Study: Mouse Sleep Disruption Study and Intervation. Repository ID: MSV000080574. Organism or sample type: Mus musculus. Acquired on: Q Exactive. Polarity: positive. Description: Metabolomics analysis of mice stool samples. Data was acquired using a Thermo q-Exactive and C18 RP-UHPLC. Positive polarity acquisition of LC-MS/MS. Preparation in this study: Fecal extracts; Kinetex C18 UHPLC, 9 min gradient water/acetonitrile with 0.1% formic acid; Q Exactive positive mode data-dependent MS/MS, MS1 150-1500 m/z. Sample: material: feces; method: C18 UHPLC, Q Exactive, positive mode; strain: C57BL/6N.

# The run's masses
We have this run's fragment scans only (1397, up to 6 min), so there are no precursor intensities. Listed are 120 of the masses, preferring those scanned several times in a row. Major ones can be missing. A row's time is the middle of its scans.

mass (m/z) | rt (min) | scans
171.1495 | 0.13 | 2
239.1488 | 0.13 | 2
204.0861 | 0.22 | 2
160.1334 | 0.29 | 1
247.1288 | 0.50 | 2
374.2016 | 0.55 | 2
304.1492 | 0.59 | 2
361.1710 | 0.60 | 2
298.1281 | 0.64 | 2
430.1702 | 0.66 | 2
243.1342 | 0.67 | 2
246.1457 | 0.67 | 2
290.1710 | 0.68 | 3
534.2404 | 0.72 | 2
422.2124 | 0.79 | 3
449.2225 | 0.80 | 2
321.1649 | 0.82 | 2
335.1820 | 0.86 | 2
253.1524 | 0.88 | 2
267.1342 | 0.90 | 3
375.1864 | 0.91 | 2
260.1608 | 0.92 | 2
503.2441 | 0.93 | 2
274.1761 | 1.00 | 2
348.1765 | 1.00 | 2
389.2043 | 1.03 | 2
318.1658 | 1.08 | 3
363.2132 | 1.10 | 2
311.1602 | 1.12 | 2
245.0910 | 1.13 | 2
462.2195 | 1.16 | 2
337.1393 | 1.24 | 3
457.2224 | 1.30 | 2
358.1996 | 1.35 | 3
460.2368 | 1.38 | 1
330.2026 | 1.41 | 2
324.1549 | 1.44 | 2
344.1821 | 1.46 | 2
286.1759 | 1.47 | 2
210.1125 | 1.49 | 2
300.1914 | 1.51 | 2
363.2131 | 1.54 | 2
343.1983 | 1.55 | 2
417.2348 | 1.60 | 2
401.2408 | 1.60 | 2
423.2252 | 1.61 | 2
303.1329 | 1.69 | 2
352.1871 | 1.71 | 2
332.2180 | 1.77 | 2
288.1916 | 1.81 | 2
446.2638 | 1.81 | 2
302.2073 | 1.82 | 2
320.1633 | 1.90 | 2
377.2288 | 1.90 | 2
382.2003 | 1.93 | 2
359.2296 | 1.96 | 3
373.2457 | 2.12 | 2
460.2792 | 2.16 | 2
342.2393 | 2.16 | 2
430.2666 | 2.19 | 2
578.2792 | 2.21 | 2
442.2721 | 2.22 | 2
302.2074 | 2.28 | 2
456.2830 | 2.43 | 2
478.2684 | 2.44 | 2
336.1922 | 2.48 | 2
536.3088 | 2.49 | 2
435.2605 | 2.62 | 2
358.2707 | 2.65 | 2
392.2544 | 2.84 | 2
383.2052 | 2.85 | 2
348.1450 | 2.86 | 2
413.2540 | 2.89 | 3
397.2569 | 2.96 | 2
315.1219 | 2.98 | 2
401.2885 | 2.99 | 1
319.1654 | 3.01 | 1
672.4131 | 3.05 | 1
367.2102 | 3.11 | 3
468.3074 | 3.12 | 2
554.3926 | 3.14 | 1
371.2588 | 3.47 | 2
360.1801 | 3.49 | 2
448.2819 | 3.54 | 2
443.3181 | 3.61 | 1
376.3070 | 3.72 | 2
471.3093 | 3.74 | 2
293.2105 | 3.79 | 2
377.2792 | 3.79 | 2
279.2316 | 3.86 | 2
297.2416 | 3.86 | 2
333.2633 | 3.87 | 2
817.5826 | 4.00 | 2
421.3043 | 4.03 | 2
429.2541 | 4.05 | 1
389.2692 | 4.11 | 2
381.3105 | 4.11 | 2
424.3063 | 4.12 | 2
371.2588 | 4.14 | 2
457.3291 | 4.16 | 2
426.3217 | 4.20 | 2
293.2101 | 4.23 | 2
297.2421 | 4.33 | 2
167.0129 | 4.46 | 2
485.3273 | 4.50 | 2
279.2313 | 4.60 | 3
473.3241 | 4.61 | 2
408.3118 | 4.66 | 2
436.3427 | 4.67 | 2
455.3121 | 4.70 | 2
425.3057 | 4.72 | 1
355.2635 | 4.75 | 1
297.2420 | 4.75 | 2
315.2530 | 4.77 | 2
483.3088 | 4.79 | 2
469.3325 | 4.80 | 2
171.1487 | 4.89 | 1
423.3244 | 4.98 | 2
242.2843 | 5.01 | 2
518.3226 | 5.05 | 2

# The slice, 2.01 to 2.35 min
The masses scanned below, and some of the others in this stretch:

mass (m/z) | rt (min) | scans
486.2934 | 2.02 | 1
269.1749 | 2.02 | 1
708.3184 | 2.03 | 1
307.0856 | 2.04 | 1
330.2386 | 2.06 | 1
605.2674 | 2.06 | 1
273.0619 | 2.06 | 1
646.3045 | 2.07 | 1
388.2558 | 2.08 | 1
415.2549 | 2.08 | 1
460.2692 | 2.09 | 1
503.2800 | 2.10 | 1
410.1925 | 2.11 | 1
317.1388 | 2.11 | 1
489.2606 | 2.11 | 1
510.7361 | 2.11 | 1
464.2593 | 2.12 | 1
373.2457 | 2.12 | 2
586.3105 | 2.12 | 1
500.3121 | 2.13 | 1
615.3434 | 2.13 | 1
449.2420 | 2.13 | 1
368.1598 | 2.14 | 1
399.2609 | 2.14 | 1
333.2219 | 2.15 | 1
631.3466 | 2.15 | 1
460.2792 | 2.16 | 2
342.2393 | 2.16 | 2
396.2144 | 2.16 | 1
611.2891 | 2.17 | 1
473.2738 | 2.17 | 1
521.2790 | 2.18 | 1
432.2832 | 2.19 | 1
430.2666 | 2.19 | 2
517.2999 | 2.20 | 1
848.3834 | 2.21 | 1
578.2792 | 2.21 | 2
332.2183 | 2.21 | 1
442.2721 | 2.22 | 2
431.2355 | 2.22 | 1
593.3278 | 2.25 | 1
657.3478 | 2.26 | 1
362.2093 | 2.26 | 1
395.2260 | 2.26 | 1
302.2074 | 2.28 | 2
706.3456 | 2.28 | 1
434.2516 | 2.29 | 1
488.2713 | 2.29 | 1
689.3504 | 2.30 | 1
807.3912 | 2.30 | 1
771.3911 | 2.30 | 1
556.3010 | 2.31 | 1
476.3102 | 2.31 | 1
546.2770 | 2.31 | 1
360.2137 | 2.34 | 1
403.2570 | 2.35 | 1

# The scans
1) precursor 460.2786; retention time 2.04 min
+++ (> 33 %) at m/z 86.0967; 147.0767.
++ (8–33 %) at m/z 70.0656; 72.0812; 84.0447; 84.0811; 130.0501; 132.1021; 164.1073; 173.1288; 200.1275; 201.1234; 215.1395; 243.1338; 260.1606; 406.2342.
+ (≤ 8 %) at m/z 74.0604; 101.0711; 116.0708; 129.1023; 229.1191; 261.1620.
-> Likely formula C20H37N5O7 ([M+H]+, ion C20H38N5O7+). (p = 0.97).
Annotated peaks: m/z 70.0656 C4H8N+; m/z 72.0812 C4H10N+; m/z 74.0604 C3H8NO+; m/z 84.0447 C4H6NO+; m/z 84.0811 C5H10N+; m/z 86.0967 C5H12N+; m/z 101.0711 C4H9N2O+; m/z 116.0708 C5H10NO2+; m/z 129.1023 C6H13N2O+; m/z 130.0501 C5H8NO3+; m/z 132.1021 C6H14NO2+; m/z 147.0767 C5H11N2O3+; m/z 164.1073 C10H14NO+; m/z 173.1288 C8H17N2O2+; m/z 200.1275 C10H18NO3+; m/z 201.1234 C9H17N2O3+; m/z 215.1395 C10H19N2O3+; m/z 229.1191 C10H17N2O4+; m/z 243.1338 C11H19N2O4+; m/z 260.1606 C11H22N3O4+

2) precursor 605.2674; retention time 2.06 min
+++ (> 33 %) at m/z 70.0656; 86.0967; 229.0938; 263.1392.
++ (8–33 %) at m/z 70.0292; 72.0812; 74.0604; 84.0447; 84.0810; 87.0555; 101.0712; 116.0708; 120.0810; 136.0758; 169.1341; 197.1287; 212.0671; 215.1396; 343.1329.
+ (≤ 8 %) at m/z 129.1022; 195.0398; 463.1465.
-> Likely formula C26H36N8O9 ([M+H]+, ion C26H37N8O9+). (p = 0.91). Likely class: Polypeptides.
Annotated peaks: m/z 70.0292 C3H4NO+; m/z 70.0656 C4H8N+; m/z 72.0812 C4H10N+; m/z 74.0604 C3H8NO+; m/z 84.0447 C4H6NO+; m/z 84.0810 C5H10N+; m/z 86.0967 C5H12N+; m/z 87.0555 C3H7N2O+; m/z 101.0712 C4H9N2O+; m/z 116.0708 C5H10NO2+; m/z 129.1022 C6H13N2O+; m/z 136.0758 C8H10NO+; m/z 169.1341 C9H17N2O+; m/z 195.0398 C8H7N2O4+; m/z 197.1287 C10H17N2O2+; m/z 215.1396 C10H19N2O3+; m/z 263.1392 C14H19N2O3+; m/z 463.1465 C20H23N4O9+
Ranked candidates for C26H36N8O9 [M+H]+: NC(=O)CC(N)C(=O)NC(CC(N)=O)C(=O)NC(CC(N)=O)C(=O)N1CCCC1C(=O)NC(Cc1ccccc1)C(=O)O (in silico) (0.22); none of these (0.78)

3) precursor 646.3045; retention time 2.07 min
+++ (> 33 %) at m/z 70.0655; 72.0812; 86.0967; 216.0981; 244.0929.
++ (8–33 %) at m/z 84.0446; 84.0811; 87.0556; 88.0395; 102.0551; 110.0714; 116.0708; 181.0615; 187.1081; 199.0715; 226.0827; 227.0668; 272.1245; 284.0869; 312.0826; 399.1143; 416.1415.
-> Likely formula C26H43N7O12 ([M+H]+, ion C26H44N7O12+). (p = 0.97). Likely class: Carboxylic acids and derivatives.
Annotated peaks: m/z 70.0655 C4H8N+; m/z 72.0812 C4H10N+; m/z 84.0446 C4H6NO+; m/z 84.0811 C5H10N+; m/z 86.0967 C5H12N+; m/z 87.0556 C3H7N2O+; m/z 88.0395 C3H6NO2+; m/z 102.0551 C4H8NO2+; m/z 110.0714 C5H8N3+; m/z 116.0708 C5H10NO2+; m/z 181.0615 C8H9N2O3+; m/z 187.1081 C8H15N2O3+; m/z 199.0715 C8H11N2O4+; m/z 216.0981 C8H14N3O4+; m/z 244.0929 C9H14N3O5+; m/z 399.1143 C15H19N4O9+; m/z 416.1415 C15H22N5O9+

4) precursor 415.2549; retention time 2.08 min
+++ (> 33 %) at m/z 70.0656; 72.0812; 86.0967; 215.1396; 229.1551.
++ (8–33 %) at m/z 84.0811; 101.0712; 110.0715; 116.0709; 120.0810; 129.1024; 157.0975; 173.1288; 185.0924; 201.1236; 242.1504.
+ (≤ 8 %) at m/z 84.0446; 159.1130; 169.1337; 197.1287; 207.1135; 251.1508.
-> Likely formula C19H34N4O6 ([M+H]+, ion C19H35N4O6+). (p = 0.92).
Annotated peaks: m/z 70.0656 C4H8N+; m/z 72.0812 C4H10N+; m/z 84.0446 C4H6NO+; m/z 84.0811 C5H10N+; m/z 86.0967 C5H12N+; m/z 101.0712 C4H9N2O+; m/z 110.0715 C5H8N3+; m/z 116.0709 C5H10NO2+; m/z 129.1024 C6H13N2O+; m/z 157.0975 C7H13N2O2+; m/z 159.1130 C7H15N2O2+; m/z 169.1337 C9H17N2O+; m/z 173.1288 C8H17N2O2+; m/z 185.0924 C8H13N2O3+; m/z 197.1287 C10H17N2O2+; m/z 201.1236 C9H17N2O3+; m/z 207.1135 C11H15N2O2+; m/z 215.1396 C10H19N2O3+; m/z 229.1551 C11H21N2O3+; m/z 242.1504 C11H20N3O3+; m/z 251.1508 C12H19N4O2+
Ranked candidates for C19H34N4O6 [M+H]+: CCC(C)C(NC(=O)C1CCCN1C(=O)C(NC(=O)C(N)CO)C(C)C)C(=O)O (0.11); none of these (0.89)

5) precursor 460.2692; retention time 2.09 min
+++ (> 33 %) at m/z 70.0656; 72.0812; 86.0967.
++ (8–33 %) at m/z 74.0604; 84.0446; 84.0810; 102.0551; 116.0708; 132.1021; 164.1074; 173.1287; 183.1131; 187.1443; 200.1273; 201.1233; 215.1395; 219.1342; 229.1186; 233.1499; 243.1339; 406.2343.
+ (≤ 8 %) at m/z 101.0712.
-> Ion formula probably C26H38NO6+. This spectrum alone may not be enough to confirm it. (p = 0.54).
Annotated peaks: m/z 164.1074 C10H14NO+; m/z 200.1273 C10H18NO3+; m/z 406.2343 C23H34O6+•

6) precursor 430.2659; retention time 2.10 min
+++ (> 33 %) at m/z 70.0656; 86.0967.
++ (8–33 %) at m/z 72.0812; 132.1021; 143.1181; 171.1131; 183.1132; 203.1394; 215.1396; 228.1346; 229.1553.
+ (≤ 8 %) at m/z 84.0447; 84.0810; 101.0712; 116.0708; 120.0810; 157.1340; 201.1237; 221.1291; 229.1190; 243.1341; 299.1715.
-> Ion formula probably C19H36N5O6+. (p = 0.56).
Annotated peaks: m/z 70.0656 C4H8N+; m/z 72.0812 C4H10N+; m/z 84.0447 C4H6NO+; m/z 84.0810 C5H10N+; m/z 86.0967 C5H12N+; m/z 101.0712 C4H9N2O+; m/z 116.0708 C5H10NO2+; m/z 132.1021 C6H14NO2+; m/z 143.1181 C7H15N2O+; m/z 157.1340 C8H17N2O+; m/z 171.1131 C8H15N2O2+; m/z 183.1132 C9H15N2O2+; m/z 201.1237 C9H17N2O3+; m/z 203.1394 C9H19N2O3+; m/z 215.1396 C10H19N2O3+; m/z 221.1291 C12H17N2O2+; m/z 228.1346 C10H18N3O3+; m/z 229.1190 C10H17N2O4+; m/z 229.1553 C11H21N2O3+; m/z 243.1341 C11H19N2O4+; m/z 299.1715 C13H23N4O4+

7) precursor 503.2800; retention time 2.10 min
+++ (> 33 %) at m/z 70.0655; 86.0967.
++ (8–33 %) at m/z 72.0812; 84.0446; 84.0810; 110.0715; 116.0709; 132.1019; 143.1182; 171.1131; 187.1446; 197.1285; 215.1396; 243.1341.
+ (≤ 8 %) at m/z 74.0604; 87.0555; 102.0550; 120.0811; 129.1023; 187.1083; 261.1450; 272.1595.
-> Low-mass fragments fit 171.1131 C8H15N2O2+, 143.1182 C7H15N2O+, 116.0709 C5H10NO2+, 102.0550 C4H8NO2+, 87.0555 C3H7N2O+, 86.0967 C5H12N+, 84.0810 C5H10N+, 84.0446 C4H6NO+, 74.0604 C3H8NO+, 72.0812 C4H10N+, 70.0655 C4H8N+. Often a marker: 86.0967 (leucine or isoleucine immonium), 84.0810 (lysine or pipecolate immonium), 70.0655 (proline immonium); isomers are possible.

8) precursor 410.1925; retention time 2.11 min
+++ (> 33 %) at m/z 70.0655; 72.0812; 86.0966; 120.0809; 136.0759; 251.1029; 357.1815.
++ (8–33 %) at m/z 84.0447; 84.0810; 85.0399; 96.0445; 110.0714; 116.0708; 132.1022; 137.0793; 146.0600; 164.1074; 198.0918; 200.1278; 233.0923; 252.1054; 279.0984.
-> Tentatively Asp-Tyr-Ile, CCC(C)C(NC(=O)C(Cc1ccc(O)cc1)NC(=O)C(N)CC(=O)O)C(=O)O or a related isomer (C19H27N3O7, [M+H]+). (p = 0.50).
Annotated peaks: m/z 70.0655 C4H8N+; m/z 72.0812 C4H10N+; m/z 84.0447 C4H6NO+; m/z 84.0810 C5H10N+; m/z 85.0399 C3H5N2O+; m/z 86.0966 C5H12N+; m/z 96.0445 C5H6NO+; m/z 110.0714 C5H8N3+; m/z 116.0708 C5H10NO2+; m/z 132.1022 C6H14NO2+; m/z 136.0759 C8H10NO+; m/z 146.0600 C9H8NO+; m/z 164.1074 C10H14NO+; m/z 198.0918 C13H12NO+; m/z 200.1278 C10H18NO3+; m/z 233.0923 C12H13N2O3+; m/z 251.1029 C12H15N2O4+; m/z 279.0984 C13H15N2O5+

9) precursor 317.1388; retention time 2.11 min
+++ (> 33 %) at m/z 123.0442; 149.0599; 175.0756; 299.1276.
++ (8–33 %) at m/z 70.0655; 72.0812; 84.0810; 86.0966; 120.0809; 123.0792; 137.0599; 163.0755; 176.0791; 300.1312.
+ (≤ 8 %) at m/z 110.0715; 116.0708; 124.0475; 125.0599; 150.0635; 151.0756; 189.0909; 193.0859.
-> Neutral losses: H2O to 299.1276. Low-mass fragments fit 125.0599 C7H9O2+, 123.0442 C7H7O2+, 116.0708 C5H10NO2+, 110.0715 C5H8N3+, 86.0966 C5H12N+, 84.0810 C5H10N+, 72.0812 C4H10N+, 70.0655 C4H8N+. Often a marker: 86.0966 (leucine or isoleucine immonium), 70.0655 (proline immonium); isomers are possible. Tentative formulas, best first: C12H22N4O4P+ 0.34.

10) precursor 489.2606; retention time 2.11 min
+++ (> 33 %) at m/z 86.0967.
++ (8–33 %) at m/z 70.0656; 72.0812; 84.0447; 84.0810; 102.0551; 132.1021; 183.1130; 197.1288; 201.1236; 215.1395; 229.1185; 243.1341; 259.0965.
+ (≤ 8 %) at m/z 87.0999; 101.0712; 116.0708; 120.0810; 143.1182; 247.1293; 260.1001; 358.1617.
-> Low-mass fragments fit 143.1182 C7H15N2O+, 132.1021 C6H14NO2+, 116.0708 C5H10NO2+, 102.0551 C4H8NO2+, 86.0967 C5H12N+, 84.0810 C5H10N+, 84.0447 C4H6NO+, 72.0812 C4H10N+, 70.0656 C4H8N+. Often a marker: 86.0967 (leucine or isoleucine immonium), 70.0656 (proline immonium); isomers are possible. Tentative formulas, best first: C26H37N2O7+ 0.29.

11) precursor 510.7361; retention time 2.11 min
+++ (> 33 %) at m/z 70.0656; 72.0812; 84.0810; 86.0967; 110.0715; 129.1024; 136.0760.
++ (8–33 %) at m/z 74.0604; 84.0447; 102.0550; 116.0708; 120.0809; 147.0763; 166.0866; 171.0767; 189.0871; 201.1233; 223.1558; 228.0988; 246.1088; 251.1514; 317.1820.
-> Low-mass fragments fit 171.0767 C7H11N2O3+, 147.0763 C5H11N2O3+, 136.0760 C8H10NO+, 129.1024 C6H13N2O+, 116.0708 C5H10NO2+, 110.0715 C5H8N3+, 102.0550 C4H8NO2+, 86.0967 C5H12N+, 84.0810 C5H10N+, 84.0447 C4H6NO+, 74.0604 C3H8NO+, 72.0812 C4H10N+, 70.0656 C4H8N+. Often a marker: 136.0760 (tyrosine immonium), 110.0715 (histidine immonium), 86.0967 (leucine or isoleucine immonium); isomers are possible.

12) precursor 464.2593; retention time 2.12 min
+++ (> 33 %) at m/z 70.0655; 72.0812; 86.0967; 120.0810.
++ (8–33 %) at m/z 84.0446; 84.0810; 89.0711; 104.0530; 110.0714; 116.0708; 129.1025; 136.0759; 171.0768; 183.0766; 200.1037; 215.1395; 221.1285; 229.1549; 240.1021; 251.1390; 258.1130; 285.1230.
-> Low-mass fragments fit 171.0768 C7H11N2O3+, 136.0759 C8H10NO+, 129.1025 C6H13N2O+, 116.0708 C5H10NO2+, 110.0714 C5H8N3+, 89.0711 C3H9N2O+, 86.0967 C5H12N+, 84.0810 C5H10N+, 84.0446 C4H6NO+, 72.0812 C4H10N+, 70.0655 C4H8N+. Often a marker: 136.0759 (tyrosine immonium), 86.0967 (leucine or isoleucine immonium), 84.0810 (lysine or pipecolate immonium); isomers are possible.

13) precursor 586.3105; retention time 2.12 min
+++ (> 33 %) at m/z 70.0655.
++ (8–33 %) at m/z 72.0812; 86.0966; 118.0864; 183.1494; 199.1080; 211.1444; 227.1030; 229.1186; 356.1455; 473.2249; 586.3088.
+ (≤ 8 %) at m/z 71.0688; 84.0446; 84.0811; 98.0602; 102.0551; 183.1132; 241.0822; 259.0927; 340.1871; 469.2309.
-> Likely formula C26H43N5O10 ([M+H]+, ion C26H44N5O10+). (p = 0.99). Likely class: Polypeptides.
Annotated peaks: m/z 70.0655 C4H8N+; m/z 72.0812 C4H10N+; m/z 84.0446 C4H6NO+; m/z 86.0966 C5H12N+; m/z 102.0551 C4H8NO2+; m/z 118.0864 C5H12NO2+; m/z 183.1132 C9H15N2O2+; m/z 183.1494 C10H19N2O+; m/z 199.1080 C9H15N2O3+; m/z 211.1444 C11H19N2O2+; m/z 227.1030 C10H15N2O4+; m/z 229.1186 C10H17N2O4+; m/z 241.0822 C10H13N2O5+; m/z 259.0927 C10H15N2O6+; m/z 340.1871 C16H26N3O5+; m/z 356.1455 C15H22N3O7+; m/z 473.2249 C20H33N4O9+; m/z 586.3088 precursor
Ranked candidates for C26H43N5O10 [M+H]+: CC(C)CC(N)C(=O)N1CCCC1C(=O)NC(CCC(=O)O)C(=O)NC(CCC(=O)O)C(=O)NC(C(=O)O)C(C)C (0.07); CCC(C)C(N)C(=O)N1CCCC1C(=O)NC(CCC(=O)O)C(=O)NC(CCC(=O)O)C(=O)NC(C(=O)O)C(C)C (in silico) (0.03); none of these (0.90)

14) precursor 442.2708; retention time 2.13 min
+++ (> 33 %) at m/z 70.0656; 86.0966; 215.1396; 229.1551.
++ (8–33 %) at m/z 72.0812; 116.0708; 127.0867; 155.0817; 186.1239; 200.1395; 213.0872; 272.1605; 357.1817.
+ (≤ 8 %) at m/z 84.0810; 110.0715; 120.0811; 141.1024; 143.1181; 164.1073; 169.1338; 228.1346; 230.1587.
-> Tentative formulas, best first: C25H36N3O4+ 0.78. The first would be C25H35N3O4 as [M+H]+. Assuming C25H36N3O4+: fragment formulas: 357.1817 C20H25N2O4+, 272.1605 C12H22N3O4+, 229.1551 C11H21N2O3+, 228.1346 C10H18N3O3+, 215.1396 C10H19N2O3+, 213.0872 C9H13N2O4+, 200.1395 C9H18N3O2+, 186.1239 C8H16N3O2+, 169.1338 C9H17N2O+, 164.1073 C10H14NO+, 155.0817 C7H11N2O2+, 143.1181 C7H15N2O+, 141.1024 C7H13N2O+, 127.0867 C6H11N2O+, 116.0708 C5H10NO2+, 110.0715 C5H8N3+, 86.0966 C5H12N+, 84.0810 C5H10N+, 72.0812 C4H10N+, 70.0656 C4H8N+.

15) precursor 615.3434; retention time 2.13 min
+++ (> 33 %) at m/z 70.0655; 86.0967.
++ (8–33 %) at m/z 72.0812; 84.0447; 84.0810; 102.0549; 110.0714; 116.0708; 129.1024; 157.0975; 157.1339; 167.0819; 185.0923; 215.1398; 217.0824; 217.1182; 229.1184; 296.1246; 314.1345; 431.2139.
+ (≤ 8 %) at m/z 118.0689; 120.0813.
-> Low-mass fragments fit 167.0819 C8H11N2O2+, 157.1339 C8H17N2O+, 157.0975 C7H13N2O2+, 129.1024 C6H13N2O+, 116.0708 C5H10NO2+, 110.0714 C5H8N3+, 102.0549 C4H8NO2+, 86.0967 C5H12N+, 84.0810 C5H10N+, 84.0447 C4H6NO+, 72.0812 C4H10N+, 70.0655 C4H8N+. Often a marker: 86.0967 (leucine or isoleucine immonium), 70.0655 (proline immonium); isomers are possible.

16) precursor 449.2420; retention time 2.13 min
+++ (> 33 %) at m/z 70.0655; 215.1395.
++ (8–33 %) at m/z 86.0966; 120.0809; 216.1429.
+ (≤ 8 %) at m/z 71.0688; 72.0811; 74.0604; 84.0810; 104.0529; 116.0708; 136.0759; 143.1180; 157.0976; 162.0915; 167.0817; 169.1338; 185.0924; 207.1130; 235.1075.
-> Likely formula C22H32N4O6 ([M+H]+, ion C22H33N4O6+). (p = 1.00). Likely class: Polypeptides.
Annotated peaks: m/z 70.0655 C4H8N+; m/z 72.0811 C4H10N+; m/z 86.0966 C5H12N+; m/z 162.0915 C10H12NO+; m/z 207.1130 C11H15N2O2+; m/z 215.1395 C10H19N2O3+
Ranked candidates for C22H32N4O6 [M+H]+: CC(C)C(NC(=O)C1CCCN1C(=O)C(CO)NC(=O)C(N)Cc1ccccc1)C(=O)O (in silico) (0.17); CC(C)C(NC(=O)C1CCCN1C(=O)C(Cc1ccccc1)NC(=O)C(N)CO)C(=O)O (in silico) (0.03); none of these (0.80)

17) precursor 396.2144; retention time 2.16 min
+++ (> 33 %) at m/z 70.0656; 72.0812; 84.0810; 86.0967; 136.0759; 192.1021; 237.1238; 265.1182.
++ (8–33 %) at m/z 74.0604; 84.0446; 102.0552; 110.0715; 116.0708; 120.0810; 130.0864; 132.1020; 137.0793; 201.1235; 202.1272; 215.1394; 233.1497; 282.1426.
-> Likely formula C19H29N3O6 ([M+H]+, ion C19H30N3O6+). (p = 1.00).
Annotated peaks: m/z 70.0656 C4H8N+; m/z 72.0812 C4H10N+; m/z 74.0604 C3H8NO+; m/z 84.0446 C4H6NO+; m/z 84.0810 C5H10N+; m/z 86.0967 C5H12N+; m/z 102.0552 C4H8NO2+; m/z 110.0715 C5H8N3+; m/z 116.0708 C5H10NO2+; m/z 130.0864 C6H12NO2+; m/z 132.1020 C6H14NO2+; m/z 136.0759 C8H10NO+; m/z 192.1021 C11H14NO2+; m/z 201.1235 C9H17N2O3+; m/z 215.1394 C10H19N2O3+; m/z 233.1497 C10H21N2O4+; m/z 237.1238 C12H17N2O3+; m/z 265.1182 C13H17N2O4+

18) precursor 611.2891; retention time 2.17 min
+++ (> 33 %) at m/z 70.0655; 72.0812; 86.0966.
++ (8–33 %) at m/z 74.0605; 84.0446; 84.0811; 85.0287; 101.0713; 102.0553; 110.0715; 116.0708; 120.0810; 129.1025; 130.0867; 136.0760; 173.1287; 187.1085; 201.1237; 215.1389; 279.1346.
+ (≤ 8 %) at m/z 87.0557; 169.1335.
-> Low-mass fragments fit 136.0760 C8H10NO+, 130.0867 C6H12NO2+, 129.1025 C6H13N2O+, 116.0708 C5H10NO2+, 102.0553 C4H8NO2+, 101.0713 C4H9N2O+, 87.0557 C3H7N2O+, 86.0966 C5H12N+, 85.0287 C4H5O2+, 84.0811 C5H10N+, 84.0446 C4H6NO+, 74.0605 C3H8NO+, 72.0812 C4H10N+, 70.0655 C4H8N+. Often a marker: 136.0760 (tyrosine immonium), 86.0966 (leucine or isoleucine immonium), 84.0811 (lysine or pipecolate immonium); isomers are possible.

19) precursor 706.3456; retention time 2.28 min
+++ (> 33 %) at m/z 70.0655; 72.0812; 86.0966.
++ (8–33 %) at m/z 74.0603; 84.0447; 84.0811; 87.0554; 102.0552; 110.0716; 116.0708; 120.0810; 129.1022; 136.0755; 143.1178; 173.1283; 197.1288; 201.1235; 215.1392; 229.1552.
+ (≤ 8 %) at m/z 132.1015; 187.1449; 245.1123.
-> Low-mass fragments fit 116.0708 C5H10NO2+, 102.0552 C4H8NO2+, 87.0554 C3H7N2O+, 86.0966 C5H12N+, 84.0811 C5H10N+, 84.0447 C4H6NO+, 74.0603 C3H8NO+, 72.0812 C4H10N+, 70.0655 C4H8N+. Often a marker: 86.0966 (leucine or isoleucine immonium), 84.0447 (glutamate or glutamine fragment), 70.0655 (proline immonium); isomers are possible.

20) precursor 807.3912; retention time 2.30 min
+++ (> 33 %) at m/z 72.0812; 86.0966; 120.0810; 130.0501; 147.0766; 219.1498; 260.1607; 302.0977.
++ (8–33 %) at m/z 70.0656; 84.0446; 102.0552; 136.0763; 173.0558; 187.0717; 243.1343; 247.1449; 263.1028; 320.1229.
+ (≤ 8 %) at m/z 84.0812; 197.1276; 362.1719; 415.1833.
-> Likely formula C36H54N8O13 ([M+H]+, ion C36H55N8O13+). (p = 0.94).
Annotated peaks: m/z 70.0656 C4H8N+; m/z 72.0812 C4H10N+; m/z 84.0446 C4H6NO+; m/z 84.0812 C5H10N+; m/z 86.0966 C5H12N+; m/z 102.0552 C4H8NO2+; m/z 130.0501 C5H8NO3+; m/z 136.0763 C8H10NO+; m/z 147.0766 C5H11N2O3+; m/z 173.0558 C6H9N2O4+; m/z 187.0717 C7H11N2O4+; m/z 219.1498 C13H19N2O+; m/z 247.1449 C14H19N2O2+; m/z 260.1607 C11H22N3O4+; m/z 263.1028 C13H15N2O4+

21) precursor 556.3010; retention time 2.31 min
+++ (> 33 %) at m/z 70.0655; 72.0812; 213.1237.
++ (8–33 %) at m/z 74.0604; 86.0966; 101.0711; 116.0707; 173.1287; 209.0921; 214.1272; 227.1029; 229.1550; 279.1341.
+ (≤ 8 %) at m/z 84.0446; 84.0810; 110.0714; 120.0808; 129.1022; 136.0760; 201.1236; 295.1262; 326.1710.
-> Likely formula C25H41N5O9 ([M+H]+, ion C25H42N5O9+). (p = 0.96). Likely class: Polypeptides.
Annotated peaks: m/z 70.0655 C4H8N+; m/z 72.0812 C4H10N+; m/z 74.0604 C3H8NO+; m/z 84.0446 C4H6NO+; m/z 84.0810 C5H10N+; m/z 86.0966 C5H12N+; m/z 101.0711 C4H9N2O+; m/z 116.0707 C5H10NO2+; m/z 136.0760 C8H10NO+; m/z 173.1287 C8H17N2O2+; m/z 201.1236 C9H17N2O3+; m/z 209.0921 C10H13N2O3+; m/z 213.1237 C10H17N2O3+; m/z 227.1029 C10H15N2O4+; m/z 229.1550 C11H21N2O3+; m/z 279.1341 C14H19N2O4+; m/z 326.1710 C15H24N3O5+
Ranked candidates for C25H41N5O9 [M+H]+: CC(=O)NC(C(=O)NC(C(=O)NC(C(=O)N1CCCC1C(=O)N1CCCC1C(=O)O)C(C)C)C(C)O)C(C)O (in silico) (0.20); none of these (0.80)

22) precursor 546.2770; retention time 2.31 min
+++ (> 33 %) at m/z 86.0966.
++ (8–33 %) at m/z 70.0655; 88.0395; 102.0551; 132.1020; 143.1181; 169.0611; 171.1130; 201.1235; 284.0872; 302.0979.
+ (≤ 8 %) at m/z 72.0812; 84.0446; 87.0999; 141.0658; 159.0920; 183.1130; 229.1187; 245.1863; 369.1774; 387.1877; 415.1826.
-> Likely formula C23H39N5O10 ([M+H]+, ion C23H40N5O10+). (p = 0.99).
Annotated peaks: m/z 70.0655 C4H8N+; m/z 72.0812 C4H10N+; m/z 84.0446 C4H6NO+; m/z 86.0966 C5H12N+; m/z 88.0395 C3H6NO2+; m/z 102.0551 C4H8NO2+; m/z 132.1020 C6H14NO2+; m/z 143.1181 C7H15N2O+; m/z 159.0920 C10H11N2+; m/z 169.0611 C7H9N2O3+; m/z 171.1130 C8H15N2O2+; m/z 201.1235 C9H17N2O3+; m/z 229.1187 C10H17N2O4+; m/z 245.1863 C12H25N2O3+; m/z 284.0872 C11H14N3O6+; m/z 302.0979 C11H16N3O7+; m/z 387.1877 C16H27N4O7+

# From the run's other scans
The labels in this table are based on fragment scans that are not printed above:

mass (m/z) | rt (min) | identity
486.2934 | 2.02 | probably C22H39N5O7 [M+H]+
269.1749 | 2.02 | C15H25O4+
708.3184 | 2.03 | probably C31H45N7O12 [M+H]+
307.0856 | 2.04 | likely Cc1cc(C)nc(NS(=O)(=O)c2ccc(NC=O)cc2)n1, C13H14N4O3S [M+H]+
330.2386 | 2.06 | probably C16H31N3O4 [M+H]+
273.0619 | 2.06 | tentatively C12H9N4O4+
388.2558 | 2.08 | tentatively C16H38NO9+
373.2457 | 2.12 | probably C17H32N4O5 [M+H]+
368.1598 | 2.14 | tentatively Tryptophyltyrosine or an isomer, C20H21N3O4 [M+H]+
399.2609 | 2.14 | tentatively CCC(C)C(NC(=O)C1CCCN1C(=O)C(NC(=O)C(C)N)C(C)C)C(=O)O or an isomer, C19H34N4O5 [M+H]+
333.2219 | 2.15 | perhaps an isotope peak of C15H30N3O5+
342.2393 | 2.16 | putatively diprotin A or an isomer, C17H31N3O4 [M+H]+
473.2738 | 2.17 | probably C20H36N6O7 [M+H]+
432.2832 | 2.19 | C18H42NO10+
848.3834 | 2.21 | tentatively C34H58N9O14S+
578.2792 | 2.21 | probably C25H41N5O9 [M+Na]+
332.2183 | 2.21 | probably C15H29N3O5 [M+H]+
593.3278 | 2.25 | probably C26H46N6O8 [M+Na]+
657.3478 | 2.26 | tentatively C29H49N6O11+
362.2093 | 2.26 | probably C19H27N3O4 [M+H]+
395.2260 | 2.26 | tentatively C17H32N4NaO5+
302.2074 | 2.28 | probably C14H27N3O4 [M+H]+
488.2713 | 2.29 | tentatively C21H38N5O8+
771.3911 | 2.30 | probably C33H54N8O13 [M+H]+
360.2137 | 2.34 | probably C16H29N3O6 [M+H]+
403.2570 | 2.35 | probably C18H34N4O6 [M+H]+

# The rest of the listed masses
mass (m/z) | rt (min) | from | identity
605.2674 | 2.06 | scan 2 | probably C26H36N8O9 [M+H]+
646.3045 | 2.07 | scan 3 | probably C26H43N7O12 [M+H]+
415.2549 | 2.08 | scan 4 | probably C19H34N4O6 [M+H]+
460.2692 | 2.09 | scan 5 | tentatively C26H38NO6+
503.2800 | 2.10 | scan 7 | unassigned
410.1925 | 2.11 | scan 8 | tentatively Asp-Tyr-Ile or an isomer, C19H27N3O7 [M+H]+
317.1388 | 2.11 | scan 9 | unassigned
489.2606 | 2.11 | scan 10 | unassigned
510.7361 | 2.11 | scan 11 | unassigned
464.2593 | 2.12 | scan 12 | unassigned
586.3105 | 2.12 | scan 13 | probably C26H43N5O10 [M+H]+
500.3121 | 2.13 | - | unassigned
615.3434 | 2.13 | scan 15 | unassigned
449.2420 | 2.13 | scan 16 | probably C22H32N4O6 [M+H]+
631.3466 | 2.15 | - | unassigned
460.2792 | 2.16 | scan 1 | probably C20H37N5O7 [M+H]+
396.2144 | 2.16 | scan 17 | probably C19H29N3O6 [M+H]+
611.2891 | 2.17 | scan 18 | unassigned
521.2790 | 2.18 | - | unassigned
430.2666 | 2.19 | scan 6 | tentatively C19H36N5O6+
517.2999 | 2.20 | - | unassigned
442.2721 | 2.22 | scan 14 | unassigned
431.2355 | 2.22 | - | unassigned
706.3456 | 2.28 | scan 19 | unassigned
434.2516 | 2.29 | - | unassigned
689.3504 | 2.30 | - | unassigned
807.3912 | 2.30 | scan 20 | probably C36H54N8O13 [M+H]+
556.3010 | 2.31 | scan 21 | probably C25H41N5O9 [M+H]+
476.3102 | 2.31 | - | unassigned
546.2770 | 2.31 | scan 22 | probably C23H39N5O10 [M+H]+